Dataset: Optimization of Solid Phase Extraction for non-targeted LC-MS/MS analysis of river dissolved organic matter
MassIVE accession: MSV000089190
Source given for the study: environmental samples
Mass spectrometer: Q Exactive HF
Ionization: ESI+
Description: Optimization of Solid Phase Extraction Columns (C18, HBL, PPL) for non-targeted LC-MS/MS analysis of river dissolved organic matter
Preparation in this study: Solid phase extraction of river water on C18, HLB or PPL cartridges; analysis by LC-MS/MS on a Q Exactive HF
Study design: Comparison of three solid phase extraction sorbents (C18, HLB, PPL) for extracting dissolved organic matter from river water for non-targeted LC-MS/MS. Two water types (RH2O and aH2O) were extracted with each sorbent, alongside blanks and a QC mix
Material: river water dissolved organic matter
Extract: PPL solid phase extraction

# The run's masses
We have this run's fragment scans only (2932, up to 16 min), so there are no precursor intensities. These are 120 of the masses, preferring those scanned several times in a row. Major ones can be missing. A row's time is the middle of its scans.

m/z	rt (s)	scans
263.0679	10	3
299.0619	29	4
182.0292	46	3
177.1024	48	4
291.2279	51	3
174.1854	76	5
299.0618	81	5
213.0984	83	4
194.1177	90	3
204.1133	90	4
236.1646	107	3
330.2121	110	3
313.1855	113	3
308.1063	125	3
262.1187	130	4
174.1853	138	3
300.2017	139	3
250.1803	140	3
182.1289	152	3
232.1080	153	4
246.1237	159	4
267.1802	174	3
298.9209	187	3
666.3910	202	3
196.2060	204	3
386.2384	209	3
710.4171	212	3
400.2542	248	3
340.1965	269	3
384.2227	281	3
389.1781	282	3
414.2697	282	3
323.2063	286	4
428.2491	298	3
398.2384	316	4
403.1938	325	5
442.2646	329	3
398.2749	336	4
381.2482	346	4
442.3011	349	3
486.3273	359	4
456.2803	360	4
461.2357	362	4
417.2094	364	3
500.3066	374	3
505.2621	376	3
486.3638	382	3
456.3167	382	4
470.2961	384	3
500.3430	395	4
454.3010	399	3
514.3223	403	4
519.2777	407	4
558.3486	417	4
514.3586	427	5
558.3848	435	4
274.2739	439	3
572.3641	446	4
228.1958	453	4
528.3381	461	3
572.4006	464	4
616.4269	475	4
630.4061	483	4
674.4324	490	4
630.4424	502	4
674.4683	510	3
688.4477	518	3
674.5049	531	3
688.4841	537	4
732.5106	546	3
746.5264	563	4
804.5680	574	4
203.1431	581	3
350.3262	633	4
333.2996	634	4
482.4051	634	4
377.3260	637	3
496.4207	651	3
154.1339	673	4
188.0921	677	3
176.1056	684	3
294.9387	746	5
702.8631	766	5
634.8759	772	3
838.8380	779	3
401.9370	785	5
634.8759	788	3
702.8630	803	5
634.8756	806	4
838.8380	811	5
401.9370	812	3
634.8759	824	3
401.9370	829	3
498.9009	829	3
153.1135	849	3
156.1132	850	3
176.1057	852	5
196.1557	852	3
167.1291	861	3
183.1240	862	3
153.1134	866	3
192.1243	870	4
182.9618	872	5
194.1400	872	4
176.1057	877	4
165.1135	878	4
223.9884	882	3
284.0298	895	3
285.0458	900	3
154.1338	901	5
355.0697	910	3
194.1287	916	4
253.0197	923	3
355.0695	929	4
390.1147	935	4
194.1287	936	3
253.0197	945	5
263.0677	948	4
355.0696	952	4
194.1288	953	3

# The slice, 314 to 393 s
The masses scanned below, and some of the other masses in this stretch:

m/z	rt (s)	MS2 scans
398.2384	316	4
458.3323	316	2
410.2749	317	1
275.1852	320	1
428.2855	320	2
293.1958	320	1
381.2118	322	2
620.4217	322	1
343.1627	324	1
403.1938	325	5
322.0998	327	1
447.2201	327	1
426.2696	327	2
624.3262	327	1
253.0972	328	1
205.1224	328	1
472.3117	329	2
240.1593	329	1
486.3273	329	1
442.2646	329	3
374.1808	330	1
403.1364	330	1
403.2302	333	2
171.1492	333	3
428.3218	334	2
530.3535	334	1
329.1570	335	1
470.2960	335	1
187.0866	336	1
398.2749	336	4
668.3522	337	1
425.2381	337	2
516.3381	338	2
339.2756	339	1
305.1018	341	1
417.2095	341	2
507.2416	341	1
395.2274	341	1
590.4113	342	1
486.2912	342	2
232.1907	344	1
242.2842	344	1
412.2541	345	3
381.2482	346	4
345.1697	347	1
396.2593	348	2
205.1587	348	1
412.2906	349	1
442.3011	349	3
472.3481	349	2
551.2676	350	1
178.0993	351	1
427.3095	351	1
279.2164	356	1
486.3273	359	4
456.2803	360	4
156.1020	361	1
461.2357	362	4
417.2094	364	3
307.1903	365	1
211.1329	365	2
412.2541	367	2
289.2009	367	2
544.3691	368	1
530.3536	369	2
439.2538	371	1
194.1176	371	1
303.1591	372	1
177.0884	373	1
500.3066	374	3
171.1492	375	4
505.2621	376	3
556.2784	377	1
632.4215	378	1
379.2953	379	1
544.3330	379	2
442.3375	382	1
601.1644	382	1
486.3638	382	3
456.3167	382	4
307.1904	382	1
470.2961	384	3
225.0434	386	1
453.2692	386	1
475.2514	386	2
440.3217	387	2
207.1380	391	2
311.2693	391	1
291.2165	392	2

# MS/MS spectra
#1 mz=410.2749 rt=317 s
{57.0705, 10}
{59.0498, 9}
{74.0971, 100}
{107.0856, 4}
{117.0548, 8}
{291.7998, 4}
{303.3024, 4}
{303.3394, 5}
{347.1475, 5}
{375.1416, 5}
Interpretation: Ion formula probably C19H40NO8+. This ion alone may not settle the call. (p = 0.86).
Annotated peaks:
  57.0705 C4H9+
  59.0498 C3H7O+
  74.0971 C4H12N+
  117.0548 C5H9O3+

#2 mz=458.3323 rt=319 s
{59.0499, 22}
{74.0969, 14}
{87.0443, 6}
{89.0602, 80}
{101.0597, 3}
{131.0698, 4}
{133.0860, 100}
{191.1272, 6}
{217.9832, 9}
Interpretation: Ion C21H48NO9+, likely [M+NH4]+ of C21H44O9; structure open. (p = 0.96).
Annotated peaks:
  59.0499 C3H7O+
  87.0443 C4H7O2+
  89.0602 C4H9O2+
  133.0860 C6H13O3+
  191.1272 C9H19O4+
Structure candidates for C21H44O9 [M+NH4]+, most likely first:
  CC(CO)OCC(C)OCC(C)OCC(C)OCC(C)OCCOCCOCCO (in silico) (0.09)
  CC(O)COC(C)COC(C)COC(C)COC(C)COCCOCCOCCO (in silico) (0.04)
  not listed (0.87)

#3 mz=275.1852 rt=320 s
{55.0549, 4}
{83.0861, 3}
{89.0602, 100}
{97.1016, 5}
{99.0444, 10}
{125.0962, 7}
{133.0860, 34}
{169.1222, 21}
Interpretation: Ion formula C14H27O5+; adduct and structure open. (p = 1.00).
Annotated peaks:
  55.0549 C4H7+
  89.0602 C4H9O2+
  97.1016 C7H13+
  99.0444 C5H7O2+
  125.0962 C8H13O+
  133.0860 C6H13O3+
  169.1222 C10H17O2+
Structure candidates for C14H28O6 [M+H-H2O]+, most likely first:
  O=C(CCCCCCCO)OCCOCCOCCO (in silico) (0.09)
  CCCCCC(O)CC(=O)OCCOCCOCCO (in silico) (0.04)
  not listed (0.87)

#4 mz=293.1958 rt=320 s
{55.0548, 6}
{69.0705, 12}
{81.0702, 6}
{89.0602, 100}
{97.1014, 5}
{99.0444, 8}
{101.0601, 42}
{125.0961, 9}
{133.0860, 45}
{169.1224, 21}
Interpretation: Ion C14H29O6+, likely [M+H]+ of C14H28O6; structure open. (p = 0.98).
Annotated peaks:
  55.0548 C4H7+
  69.0705 C5H9+
  81.0702 C6H9+
  89.0602 C4H9O2+
  97.1014 C7H13+
  99.0444 C5H7O2+
  101.0601 C5H9O2+
  125.0961 C8H13O+
  133.0860 C6H13O3+

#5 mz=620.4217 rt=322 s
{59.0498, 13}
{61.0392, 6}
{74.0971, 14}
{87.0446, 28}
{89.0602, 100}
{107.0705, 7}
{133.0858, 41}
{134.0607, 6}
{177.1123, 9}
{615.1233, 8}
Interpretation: Ion C28H62NO13+, likely [M+NH4]+ of C28H58O13; structure open. (p = 0.80). Class: Organooxygen compounds.
Annotated peaks:
  59.0498 C3H7O+
  87.0446 C4H7O2+
  89.0602 C4H9O2+
  107.0705 C4H11O3+
  133.0858 C6H13O3+
  177.1123 C8H17O4+
Structure candidates for C28H58O13 [M+NH4]+, most likely first:
  COCCOCCOCCOCCOCCOCCOCCOCCOCCOCCOCCOCCOC(C)C (0.10)
  not listed (0.90)

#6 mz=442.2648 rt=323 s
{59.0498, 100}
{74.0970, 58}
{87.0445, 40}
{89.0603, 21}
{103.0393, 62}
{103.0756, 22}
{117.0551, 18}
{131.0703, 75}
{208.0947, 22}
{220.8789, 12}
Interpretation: Ion formula C19H40NO10+; adduct and structure open. (p = 0.95). Class: Carboxylic acids and derivatives.
Annotated peaks:
  59.0498 C3H7O+
  87.0445 C4H7O2+
  89.0603 C4H9O2+
  103.0393 C4H7O3+
  103.0756 C5H11O2+
  117.0551 C5H9O3+
  131.0703 C6H11O3+

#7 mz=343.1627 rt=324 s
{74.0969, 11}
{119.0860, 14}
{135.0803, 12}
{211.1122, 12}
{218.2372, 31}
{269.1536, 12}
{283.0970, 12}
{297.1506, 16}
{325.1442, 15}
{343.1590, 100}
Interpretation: Small ions: 135.0803 C9H11O+, 119.0860 C9H11+, 74.0969 C4H12N+.

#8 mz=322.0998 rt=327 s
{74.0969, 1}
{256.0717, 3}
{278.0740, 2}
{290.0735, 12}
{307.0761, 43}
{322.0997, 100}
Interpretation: Ion C15H14F2N3O3+, likely [M+H]+ of C15H13F2N3O3; structure open. (p = 0.89).
Annotated peaks:
  256.0717 C13H10N3O3+ (C2H4F2 lost)
  290.0735 C14H10F2N3O2+ (CH4O lost)
  307.0761 C14H11F2N3O3+•
  322.0997 precursor

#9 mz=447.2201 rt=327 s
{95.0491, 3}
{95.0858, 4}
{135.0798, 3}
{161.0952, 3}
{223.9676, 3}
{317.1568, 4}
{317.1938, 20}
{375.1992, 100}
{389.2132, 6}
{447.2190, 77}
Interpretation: Ion C19H36NaO10+, likely [M+Na]+ of C19H36O10; structure open. (p = 0.92). Class: Carboxylic acids and derivatives.
Annotated peaks:
  317.1938 C14H30NaO6+
  375.1992 C16H32NaO8+ (C3H4O2 lost)
  447.2190 precursor
Structure candidates for C19H36O10 [M+Na]+, most likely first:
  C=COCCOCCOCCOCCOCCOCCOCCOCCC(=O)O (0.28)
  not listed (0.72)

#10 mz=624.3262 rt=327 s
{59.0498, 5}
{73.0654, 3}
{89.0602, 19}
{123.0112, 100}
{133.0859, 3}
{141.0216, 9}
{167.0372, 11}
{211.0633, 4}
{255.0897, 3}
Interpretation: Ion C25H54NO14S+, likely [M+NH4]+ of C25H50O14S; structure open. (p = 0.80).
Annotated peaks:
  59.0498 C3H7O+
  89.0602 C4H9O2+
  123.0112 C3H7O3S+
  141.0216 C3H9O4S+
  167.0372 C5H11O4S+
Structure candidates for C25H50O14S [M+NH4]+, most likely first:
  CC(C)(C)OC(=O)COCCOCCOCCOCCOCCOCCOCCOCCOCCOS(C)(=O)=O (in silico) (0.15)
  not listed (0.85)

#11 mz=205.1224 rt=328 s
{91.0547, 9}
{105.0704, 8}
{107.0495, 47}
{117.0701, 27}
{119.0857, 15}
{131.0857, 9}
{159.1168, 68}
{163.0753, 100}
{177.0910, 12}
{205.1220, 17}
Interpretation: Ion formula C13H17O2+; adduct and structure open. (p = 1.00). Class: Phenylpropanoic acids.
Annotated peaks:
  91.0547 C7H7+
  105.0704 C8H9+
  107.0495 C7H7O+ (C6H10O lost)
  117.0701 C9H9+ (C4H8O2 lost)
  119.0857 C9H11+ (C4H6O2 lost)
  131.0857 C10H11+ (C3H6O2 lost)
  159.1168 C12H15+ (CH2O2 lost)
  163.0753 C10H11O2+ (C3H6 lost)
  177.0910 C11H13O2+ (C2H4 lost)
  205.1220 precursor

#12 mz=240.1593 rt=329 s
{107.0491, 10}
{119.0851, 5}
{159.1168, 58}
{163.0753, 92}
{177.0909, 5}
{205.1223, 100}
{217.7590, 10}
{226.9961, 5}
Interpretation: Likely 2-Hydroxyibuprofen, CC(C(=O)O)c1ccc(CC(C)(C)O)cc1 (C13H18O3, [M+NH4]+). (p = 0.80).
Annotated peaks:
  107.0491 C7H7O+
  119.0851 C9H11+
  159.1168 C12H15+
  163.0753 C10H11O2+ from *Cc1ccc(C(C)C(=O)O)cc1
  177.0909 C11H13O2+
  205.1223 C13H17O2+ (H2O + NH3 lost)
Structure candidates for C13H18O3 [M+NH4]+, most likely first:
  2-Hydroxyibuprofen, CC(C(=O)O)c1ccc(CC(C)(C)O)cc1 (0.80)
  not listed (0.20)

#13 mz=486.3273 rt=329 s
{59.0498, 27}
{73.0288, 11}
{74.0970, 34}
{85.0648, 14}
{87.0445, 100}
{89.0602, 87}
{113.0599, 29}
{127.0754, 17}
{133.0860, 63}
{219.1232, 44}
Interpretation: Ion formula probably C22H48NO10+. The call may need more than this one scan. (p = 0.70).
Annotated peaks:
  59.0498 C3H7O+
  73.0288 C3H5O2+
  85.0648 C5H9O+
  87.0445 C4H7O2+
  89.0602 C4H9O2+
  113.0599 C6H9O2+
  127.0754 C7H11O2+
  133.0860 C6H13O3+
  219.1232 C10H19O5+

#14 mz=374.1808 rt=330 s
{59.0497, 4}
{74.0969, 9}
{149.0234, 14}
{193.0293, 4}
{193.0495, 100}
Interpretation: Ion formula probably C17H28NO8+. (p = 0.51).
Annotated peaks:
  74.0969 C4H12N+
  149.0234 C8H5O3+
  193.0495 C10H9O4+

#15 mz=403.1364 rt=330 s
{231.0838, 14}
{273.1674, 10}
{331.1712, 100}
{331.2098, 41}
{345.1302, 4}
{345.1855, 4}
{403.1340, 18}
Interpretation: Ion formula probably C19H24NaO8+. This ion alone may not settle the call. Much of the strong signal is not assigned to this ion.

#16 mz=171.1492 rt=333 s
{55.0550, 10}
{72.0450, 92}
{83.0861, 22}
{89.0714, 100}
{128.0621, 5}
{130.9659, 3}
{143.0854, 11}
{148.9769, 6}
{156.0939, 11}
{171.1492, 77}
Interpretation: [M+H]+ of C9H18N2O; best candidate, uncertain: 3-Cyclohexyl-1,1-dimethylurea, CN(C)C(=O)NC1CCCCC1. (p = 0.54).
Annotated peaks:
  55.0550 C4H7+
  72.0450 C3H6NO+ (C6H13N lost)
  83.0861 C6H11+ (C3H8N2O lost)
  89.0714 C3H9N2O+ (C6H10 lost)
  171.1492 precursor
Structure candidates for C9H18N2O [M+H]+, most likely first:
  3-Cyclohexyl-1,1-dimethylurea, CN(C)C(=O)NC1CCCCC1 (0.54)
  not listed (0.46)

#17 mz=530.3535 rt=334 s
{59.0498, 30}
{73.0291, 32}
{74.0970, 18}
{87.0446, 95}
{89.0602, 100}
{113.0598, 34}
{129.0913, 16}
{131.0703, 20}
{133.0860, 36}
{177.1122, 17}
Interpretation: Ion C24H52NO11+, likely [M+NH4]+ of C24H48O11; structure open. (p = 0.86).
Annotated peaks:
  59.0498 C3H7O+
  73.0291 C3H5O2+
  87.0446 C4H7O2+
  89.0602 C4H9O2+
  113.0598 C6H9O2+
  129.0913 C7H13O2+
  131.0703 C6H11O3+
  133.0860 C6H13O3+
  177.1122 C8H17O4+

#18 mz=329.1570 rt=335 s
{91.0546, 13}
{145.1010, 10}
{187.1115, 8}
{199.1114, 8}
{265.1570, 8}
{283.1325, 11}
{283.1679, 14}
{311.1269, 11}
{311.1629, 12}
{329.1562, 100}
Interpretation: Ion C14H26NaO7+, likely [M+Na]+ of C14H26O7; structure open. This ion alone may not settle the call. (p = 0.89).
Annotated peaks:
  91.0546 C7H7+
  145.1010 C11H13+
  187.1115 C13H15O+
  329.1562 precursor

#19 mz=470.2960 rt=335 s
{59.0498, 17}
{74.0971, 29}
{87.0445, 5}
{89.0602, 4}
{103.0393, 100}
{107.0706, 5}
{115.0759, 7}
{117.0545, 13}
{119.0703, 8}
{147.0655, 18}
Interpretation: Ion formula probably C21H44NO10+. (p = 0.84).
Annotated peaks:
  59.0498 C3H7O+
  87.0445 C4H7O2+
  89.0602 C4H9O2+
  103.0393 C4H7O3+
  107.0706 C4H11O3+
  115.0759 C6H11O2+
  117.0545 C5H9O3+
  119.0703 C5H11O3+
  147.0655 C6H11O4+

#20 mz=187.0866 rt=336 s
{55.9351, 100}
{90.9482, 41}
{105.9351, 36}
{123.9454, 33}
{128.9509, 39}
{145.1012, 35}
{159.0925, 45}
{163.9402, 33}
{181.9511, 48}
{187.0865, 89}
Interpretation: Ion formula probably C11H11N2O+. The call may need more than this one scan. Much of the strong signal is not assigned to this ion.

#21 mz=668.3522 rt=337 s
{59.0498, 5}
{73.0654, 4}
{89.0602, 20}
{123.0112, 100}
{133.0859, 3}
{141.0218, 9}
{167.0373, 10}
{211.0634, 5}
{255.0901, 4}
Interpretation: Ion C27H58NO15S+, likely [M+NH4]+ of C27H54O15S; structure open. (p = 0.89).
Annotated peaks:
  59.0498 C3H7O+
  89.0602 C4H9O2+
  123.0112 C3H7O3S+
  141.0218 C3H9O4S+
  167.0373 C5H11O4S+
  211.0634 C7H15O5S+
  255.0901 C9H19O6S+
Structure candidates for C27H54O15S [M+NH4]+, most likely first:
  CC(C)(C)OC(=O)COCCOCCOCCOCCOCCOCCOCCOCCOCCOCCOS(C)(=O)=O (in silico) (0.16)
  COS(=O)(=O)CCOCCOCCOCCOCCOCCOCCOCCOCCOCCOCC(=O)OC(C)(C)C (in silico) (0.03)
  not listed (0.81)

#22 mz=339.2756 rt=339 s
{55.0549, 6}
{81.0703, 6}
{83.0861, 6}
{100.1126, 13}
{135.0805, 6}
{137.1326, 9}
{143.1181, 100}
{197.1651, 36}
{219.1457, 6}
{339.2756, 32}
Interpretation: Ion C18H35N4O2+, likely [M+H]+ of C18H34N4O2; structure open. A better scan would help confirm this. (p = 0.77).
Annotated peaks:
  55.0549 C4H7+
  81.0703 C6H9+
  83.0861 C6H11+
  100.1126 C6H14N+
  135.0805 C9H11O+
  137.1326 C10H17+
  143.1181 C7H15N2O+
  197.1651 C11H21N2O+
  339.2756 precursor
Structure candidates for C18H34N4O2 [M+H]+, most likely first:
  CC1(C)CC(N=C=O)CC(C)(CNC(=O)NCCCCCCN)C1 (in silico) (0.15)
  not listed (0.85)

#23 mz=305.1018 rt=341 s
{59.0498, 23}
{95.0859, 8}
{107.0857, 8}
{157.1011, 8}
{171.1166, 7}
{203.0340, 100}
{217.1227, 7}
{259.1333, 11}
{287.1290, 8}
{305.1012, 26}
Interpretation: [M+H]+ of C16H16O6; a weak lead is Oxypeucedanin, CC(C)(O)C(O)COc1c2ccoc2cc2oc(=O)ccc12 or something close to it. (p = 0.68).
Annotated peaks:
  59.0498 C3H7O+
  95.0859 C7H11+
  107.0857 C8H11+
  157.1011 C12H13+
  171.1166 C13H15+
  203.0340 C11H7O4+
  217.1227 C14H17O2+ (C2O4 lost)
  305.1012 precursor
Structure candidates for C16H16O6 [M+H]+, most likely first:
  Oxypeucedanin, CC(C)(O)C(O)COc1c2ccoc2cc2oc(=O)ccc12 (0.25)
  not listed (0.75)

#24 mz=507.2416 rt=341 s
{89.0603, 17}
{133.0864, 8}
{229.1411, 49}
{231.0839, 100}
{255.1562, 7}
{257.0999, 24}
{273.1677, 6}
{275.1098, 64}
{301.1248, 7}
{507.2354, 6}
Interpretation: Ion C21H40NaO12+, likely [M+Na]+ of C21H40O12; structure open. This ion alone may not settle the call. (p = 0.77).
Annotated peaks:
  89.0603 C4H9O2+
  133.0864 C6H13O3+
  229.1411 C10H22NaO4+
  231.0839 C8H16NaO6+
  255.1562 C12H24NaO4+
  257.0999 C10H18NaO6+
  273.1677 C12H26NaO5+
  275.1098 C10H20NaO7+

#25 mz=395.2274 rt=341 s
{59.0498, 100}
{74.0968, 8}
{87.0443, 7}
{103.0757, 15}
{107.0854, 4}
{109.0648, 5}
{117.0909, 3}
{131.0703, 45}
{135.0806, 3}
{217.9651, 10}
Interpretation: Ion C18H35O9+, likely [M+H]+ of C18H34O9; structure open. (p = 0.76).
Annotated peaks:
  59.0498 C3H7O+
  87.0443 C4H7O2+
  103.0757 C5H11O2+
  109.0648 C7H9O+
  131.0703 C6H11O3+

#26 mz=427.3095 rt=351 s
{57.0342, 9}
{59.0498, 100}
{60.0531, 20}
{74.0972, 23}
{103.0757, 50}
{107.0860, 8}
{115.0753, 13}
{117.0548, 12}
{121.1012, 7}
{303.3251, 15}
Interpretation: Ion formula probably C20H44NO8+. The selected precursor is its M+1 isotope peak. (p = 0.61)

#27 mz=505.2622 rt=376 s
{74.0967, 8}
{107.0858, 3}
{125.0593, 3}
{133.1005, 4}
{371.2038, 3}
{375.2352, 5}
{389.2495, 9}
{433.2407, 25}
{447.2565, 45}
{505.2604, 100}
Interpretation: Ion C22H42NaO11+, likely [M+Na]+ of C22H42O11; structure open. (p = 0.94).
Annotated peaks:
  107.0858 C8H11+
  125.0593 C7H9O2+
  133.1005 C10H13+
  371.2038 C17H32NaO7+
  375.2352 C17H36NaO7+
  433.2407 C19H38NaO9+ (C3H4O2 lost)
  447.2565 C20H40NaO9+ (C2H2O2 lost)
  505.2604 precursor
Structure candidates for C22H42O11 [M+Na]+, most likely first:
  C=CCOCCOCCOCCOCCOCCOCCOCCOCCOCCC(=O)O (0.42)
  CCCCCC(=O)OCCOCCOCCOCCOCCOCCOCCOCC(=O)O (0.17)
  O=C(O)CCOCCOCCOCCOCCOCCOCCOCCOC1CCCCO1 (0.08)
  not listed (0.33)

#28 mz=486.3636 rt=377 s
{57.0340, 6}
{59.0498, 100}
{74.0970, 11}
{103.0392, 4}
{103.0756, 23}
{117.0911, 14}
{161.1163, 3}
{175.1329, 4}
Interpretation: Ion C23H52NO9+, likely [M+NH4]+ of C23H48O9; structure open. (p = 0.96).
Annotated peaks:
  57.0340 C3H5O+
  59.0498 C3H7O+
  103.0756 C5H11O2+
  117.0911 C6H13O2+
Structure candidates for C23H48O9 [M+NH4]+, most likely first:
  CC(O)COC(C)COC(C)COC(C)COC(C)COC(C)COC(C)COCCO (in silico) (0.09)
  CC(CO)OCC(C)OCC(C)OCC(C)OCC(C)OCC(C)OCC(C)OCCO (in silico) (0.03)
  not listed (0.88)

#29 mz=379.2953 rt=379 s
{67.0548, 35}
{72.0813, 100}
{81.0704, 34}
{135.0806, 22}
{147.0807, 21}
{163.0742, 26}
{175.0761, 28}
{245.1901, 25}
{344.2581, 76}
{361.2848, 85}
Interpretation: Ion C22H39N2O3+, likely [M+H]+ of C22H38N2O3; structure open. (p = 0.71).
Annotated peaks:
  67.0548 C5H7+
  72.0813 C4H10N+
  81.0704 C6H9+
  135.0806 C9H11O+
  147.0807 C10H11O+
  175.0761 C11H11O2+
  245.1901 C17H25O+
  344.2581 C22H34NO2+ (H2O + NH3 lost)
  361.2848 C22H37N2O2+ (H2O lost)

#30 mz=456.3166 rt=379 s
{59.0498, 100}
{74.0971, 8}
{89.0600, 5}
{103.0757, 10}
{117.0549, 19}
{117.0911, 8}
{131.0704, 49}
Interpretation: Ion C21H46NO9+, likely [M+NH4]+ of C21H42O9; structure open. (p = 0.97).
Annotated peaks:
  59.0498 C3H7O+
  89.0600 C4H9O2+
  103.0757 C5H11O2+
  117.0549 C5H9O3+
  117.0911 C6H13O2+
  131.0704 C6H11O3+
Structure candidates for C21H42O9 [M+NH4]+, most likely first:
  CC(O)COC(C)COC(C)COC(C)COC(C)COC(C)COC(C)C(=O)O (in silico) (0.06)
  CC(O)COC(C)COC(C)COC(C)COC(C)COC(C)COCCC(=O)O (0.04)
  not listed (0.90)

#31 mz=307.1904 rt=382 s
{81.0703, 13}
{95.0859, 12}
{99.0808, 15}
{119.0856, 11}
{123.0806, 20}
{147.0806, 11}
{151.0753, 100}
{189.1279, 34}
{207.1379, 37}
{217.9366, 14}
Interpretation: Ion formula C18H27O4+; adduct and structure open. (p = 1.00).
Annotated peaks:
  81.0703 C6H9+
  95.0859 C7H11+
  99.0808 C6H11O+
  119.0856 C9H11+
  123.0806 C8H11O+
  147.0806 C10H11O+
  151.0753 C9H11O2+
  189.1279 C13H17O+
  207.1379 C13H19O2+

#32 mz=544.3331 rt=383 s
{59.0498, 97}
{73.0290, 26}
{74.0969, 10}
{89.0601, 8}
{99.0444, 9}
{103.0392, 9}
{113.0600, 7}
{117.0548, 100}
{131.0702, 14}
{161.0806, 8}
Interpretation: Ion C24H50NO12+, likely [M+NH4]+ of C24H46O12; structure open. (p = 0.96).
Annotated peaks:
  59.0498 C3H7O+
  73.0290 C3H5O2+
  89.0601 C4H9O2+
  99.0444 C5H7O2+
  103.0392 C4H7O3+
  113.0600 C6H9O2+
  117.0548 C5H9O3+
  131.0702 C6H11O3+
  161.0806 C7H13O4+
Structure candidates for C24H46O12 [M+NH4]+, most likely first:
  COC(=O)COCCOCCOCCOCCOCCOCCOCCOCCC(=O)OC(C)(C)C (0.18)
  CCOC(=O)CCOCCOCCOCCOCCOCCOCCOCCOCCC(=O)OCC (0.06)
  CC(C)(C)OC(=O)CCOCCOCCOCCOCCOCCOCCOCCOCCC(=O)O (0.05)
  COC(=O)CCOCCOCCOCCOCCOCCOCCOCCOCC(=O)OC(C)(C)C (0.04)
  not listed (0.67)

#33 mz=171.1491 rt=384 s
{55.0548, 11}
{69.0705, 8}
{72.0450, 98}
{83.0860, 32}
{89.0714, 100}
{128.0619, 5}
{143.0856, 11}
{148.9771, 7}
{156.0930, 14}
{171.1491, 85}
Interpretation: Ion C9H19N2O+, likely [M+H]+ of C9H18N2O; structure open. (p = 0.91).
Annotated peaks:
  55.0548 C4H7+
  69.0705 C5H9+
  72.0450 C3H6NO+ (C6H13N lost)
  83.0860 C6H11+ (C3H8N2O lost)
  89.0714 C3H9N2O+ (C6H10 lost)
  171.1491 precursor
Structure candidates for C9H18N2O [M+H]+, most likely first:
  3-Cyclohexyl-1,1-dimethylurea, CN(C)C(=O)NC1CCCCC1 (0.37)
  not listed (0.63)

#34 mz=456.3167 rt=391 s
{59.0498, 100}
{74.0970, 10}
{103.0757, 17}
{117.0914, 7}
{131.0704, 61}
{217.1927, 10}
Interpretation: Ion C21H46NO9+, likely [M+NH4]+ of C21H42O9; structure open. (p = 0.96).
Annotated peaks:
  59.0498 C3H7O+
  103.0757 C5H11O2+
  117.0914 C6H13O2+
  131.0704 C6H11O3+
Structure candidates for C21H42O9 [M+NH4]+, most likely first:
  CC(O)COC(C)COC(C)COC(C)COC(C)COC(C)COC(C)C(=O)O (in silico) (0.06)
  CC(O)COC(C)COC(C)COC(C)COC(C)COC(C)COCCC(=O)O (0.04)
  not listed (0.90)

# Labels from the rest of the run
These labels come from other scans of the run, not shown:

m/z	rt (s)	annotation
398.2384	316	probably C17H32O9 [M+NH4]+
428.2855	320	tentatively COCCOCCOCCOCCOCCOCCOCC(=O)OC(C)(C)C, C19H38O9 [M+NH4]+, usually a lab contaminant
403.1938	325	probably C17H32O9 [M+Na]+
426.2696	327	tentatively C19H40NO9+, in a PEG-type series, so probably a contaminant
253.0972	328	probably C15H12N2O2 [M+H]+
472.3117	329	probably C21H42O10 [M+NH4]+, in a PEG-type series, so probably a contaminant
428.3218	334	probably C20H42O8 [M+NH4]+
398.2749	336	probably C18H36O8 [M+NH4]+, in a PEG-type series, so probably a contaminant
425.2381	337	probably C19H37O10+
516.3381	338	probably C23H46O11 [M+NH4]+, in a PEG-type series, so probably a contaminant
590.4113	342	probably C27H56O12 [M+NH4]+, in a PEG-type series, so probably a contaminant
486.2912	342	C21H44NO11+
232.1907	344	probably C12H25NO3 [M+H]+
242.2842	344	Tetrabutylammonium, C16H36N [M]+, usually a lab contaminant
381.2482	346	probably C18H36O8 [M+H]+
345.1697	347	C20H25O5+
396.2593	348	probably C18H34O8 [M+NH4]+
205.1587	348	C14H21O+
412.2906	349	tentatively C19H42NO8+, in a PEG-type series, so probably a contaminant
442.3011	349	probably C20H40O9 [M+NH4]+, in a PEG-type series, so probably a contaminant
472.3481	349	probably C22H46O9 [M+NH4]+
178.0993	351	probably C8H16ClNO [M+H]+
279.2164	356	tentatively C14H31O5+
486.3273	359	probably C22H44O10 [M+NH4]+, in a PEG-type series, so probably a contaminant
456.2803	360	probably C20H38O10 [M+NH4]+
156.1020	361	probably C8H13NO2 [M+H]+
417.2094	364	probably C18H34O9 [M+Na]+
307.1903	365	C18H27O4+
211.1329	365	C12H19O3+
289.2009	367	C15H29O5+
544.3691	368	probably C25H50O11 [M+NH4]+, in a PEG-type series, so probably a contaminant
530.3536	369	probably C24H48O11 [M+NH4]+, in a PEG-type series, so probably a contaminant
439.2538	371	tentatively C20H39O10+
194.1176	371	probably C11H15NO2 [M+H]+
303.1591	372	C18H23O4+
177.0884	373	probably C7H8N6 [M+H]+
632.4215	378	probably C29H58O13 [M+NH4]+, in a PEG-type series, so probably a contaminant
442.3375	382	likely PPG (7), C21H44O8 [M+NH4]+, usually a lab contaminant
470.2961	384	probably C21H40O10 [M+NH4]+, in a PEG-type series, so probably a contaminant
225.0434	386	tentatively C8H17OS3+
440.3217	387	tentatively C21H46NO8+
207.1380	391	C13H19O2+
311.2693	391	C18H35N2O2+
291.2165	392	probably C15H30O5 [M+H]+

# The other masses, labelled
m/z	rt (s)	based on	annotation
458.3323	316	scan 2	probably C21H44O9 [M+NH4]+, in a PEG-type series, so probably a contaminant
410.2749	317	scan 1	tentatively C19H40NO8+
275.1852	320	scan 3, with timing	probably [M+H-H2O]+ of the molecule that gives 293.1958 (C14H28O6)
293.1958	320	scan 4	probably C14H28O6 [M+H]+
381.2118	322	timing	probably [M+H]+ of the molecule that gives 403.1938 (C17H32O9)
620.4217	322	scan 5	probably C28H58O13 [M+NH4]+, in a PEG-type series, so probably a contaminant
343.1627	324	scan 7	unknown
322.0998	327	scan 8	probably C15H13F2N3O3 [M+H]+
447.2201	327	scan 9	probably C19H36O10 [M+Na]+
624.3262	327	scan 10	probably C25H50O14S [M+NH4]+, in a PEG-type series, so probably a contaminant
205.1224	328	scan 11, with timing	probably [M+H-H2O]+ of the molecule that gives 240.1593 (likely 2-Hydroxyibuprofen)
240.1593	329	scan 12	likely 2-Hydroxyibuprofen, C13H18O3 [M+NH4]+
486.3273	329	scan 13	tentatively C22H48NO10+, in a PEG-type series, so probably a contaminant
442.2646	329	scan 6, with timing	probably [M+NH4]+ of the molecule that gives 447.2201 (C19H36O10)
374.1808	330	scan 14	tentatively C17H28NO8+
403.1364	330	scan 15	tentatively C19H24NaO8+ (the spectrum may be mixed)
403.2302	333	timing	probably [M+Na]+ of the molecule that gives 398.2749 (C18H36O8), in a PEG-type series, so probably a contaminant
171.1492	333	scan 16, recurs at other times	tentatively 3-Cyclohexyl-1,1-dimethylurea, C9H18N2O [M+H]+ (perhaps background, or a peak's tail)
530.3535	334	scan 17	probably C24H48O11 [M+NH4]+, in a PEG-type series, so probably a contaminant
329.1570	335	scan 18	probably C14H26O7 [M+Na]+
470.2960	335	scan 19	tentatively C21H44NO10+, in a PEG-type series, so probably a contaminant
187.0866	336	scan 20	tentatively C11H11N2O+ (the spectrum may be mixed)
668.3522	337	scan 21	probably C27H54O15S [M+NH4]+, in a PEG-type series, so probably a contaminant
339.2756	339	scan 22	probably C18H34N4O2 [M+H]+
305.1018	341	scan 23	tentatively Oxypeucedanin or an isomer, C16H16O6 [M+H]+
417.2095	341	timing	probably [M+Na]+ of the molecule that gives 395.2274 (C18H34O9)
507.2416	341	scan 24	probably C21H40O12 [M+Na]+
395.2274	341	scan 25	probably C18H34O9 [M+H]+
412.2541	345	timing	probably [M+NH4]+ of the molecule that gives 395.2274 (C18H34O9)
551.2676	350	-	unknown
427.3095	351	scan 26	perhaps an isotope peak of C20H44NO8+
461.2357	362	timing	probably [M+Na]+ of the molecule that gives 456.2803 (C20H38O10)
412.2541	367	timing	probably [M+NH4]+ of the molecule that gives 417.2094 (C18H34O9)
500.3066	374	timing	probably [M+NH4]+ of the molecule that gives 505.2621 (C22H42O11)
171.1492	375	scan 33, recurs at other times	probably C9H18N2O [M+H]+ (perhaps background, or a peak's tail)
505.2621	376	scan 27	probably C22H42O11 [M+Na]+
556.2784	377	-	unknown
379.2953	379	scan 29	probably C22H38N2O3 [M+H]+
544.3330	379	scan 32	probably C24H46O12 [M+NH4]+
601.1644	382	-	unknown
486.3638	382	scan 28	probably C23H48O9 [M+NH4]+
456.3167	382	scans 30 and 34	probably C21H42O9 [M+NH4]+, in a PEG-type series, so probably a contaminant
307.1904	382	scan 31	C18H27O4+
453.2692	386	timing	probably [M+H]+ of the molecule that gives 470.2961 (C21H40O10), in a PEG-type series, so probably a contaminant
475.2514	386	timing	probably [M+Na]+ of the molecule that gives 470.2961 (C21H40O10), in a PEG-type series, so probably a contaminant

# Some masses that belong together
- At 320 s, 2 masses probably come from one molecule, C14H28O6: 293.1958 [M+H]+ and 275.1852 [M+H-H2O]+.
- At 325 s, 2 masses probably come from one molecule, C17H32O9: 403.1938 [M+Na]+ and 381.2118 [M+H]+.
- At 327 s, 2 masses probably come from one molecule, C19H36O10: 447.2201 [M+Na]+ and 442.2646 [M+NH4]+.
- At 329 s, 2 masses probably come from one molecule, likely 2-Hydroxyibuprofen (C13H18O3): 240.1593 [M+NH4]+ and 205.1224 [M+H-H2O]+.
- At 336 s, 2 masses probably come from one molecule, C18H36O8, in a PEG-type series, so probably a contaminant: 398.2749 [M+NH4]+ and 403.2302 [M+Na]+.
- At 341 s, 3 masses probably come from one molecule, C18H34O9: 395.2274 [M+H]+, 417.2095 [M+Na]+ and 412.2541 [M+NH4]+.
- At 360 s, 2 masses probably come from one molecule, C20H38O10: 456.2803 [M+NH4]+ and 461.2357 [M+Na]+.
- At 364 s, 2 masses probably come from one molecule, C18H34O9: 417.2094 [M+Na]+ and 412.2541 [M+NH4]+.
- At 376 s, 2 masses probably come from one molecule, C22H42O11: 505.2621 [M+Na]+ and 500.3066 [M+NH4]+.
- At 384 s, 3 masses probably come from one molecule, C21H40O10, in a PEG-type series, so probably a contaminant: 470.2961 [M+NH4]+, 453.2692 [M+H]+ and 475.2514 [M+Na]+.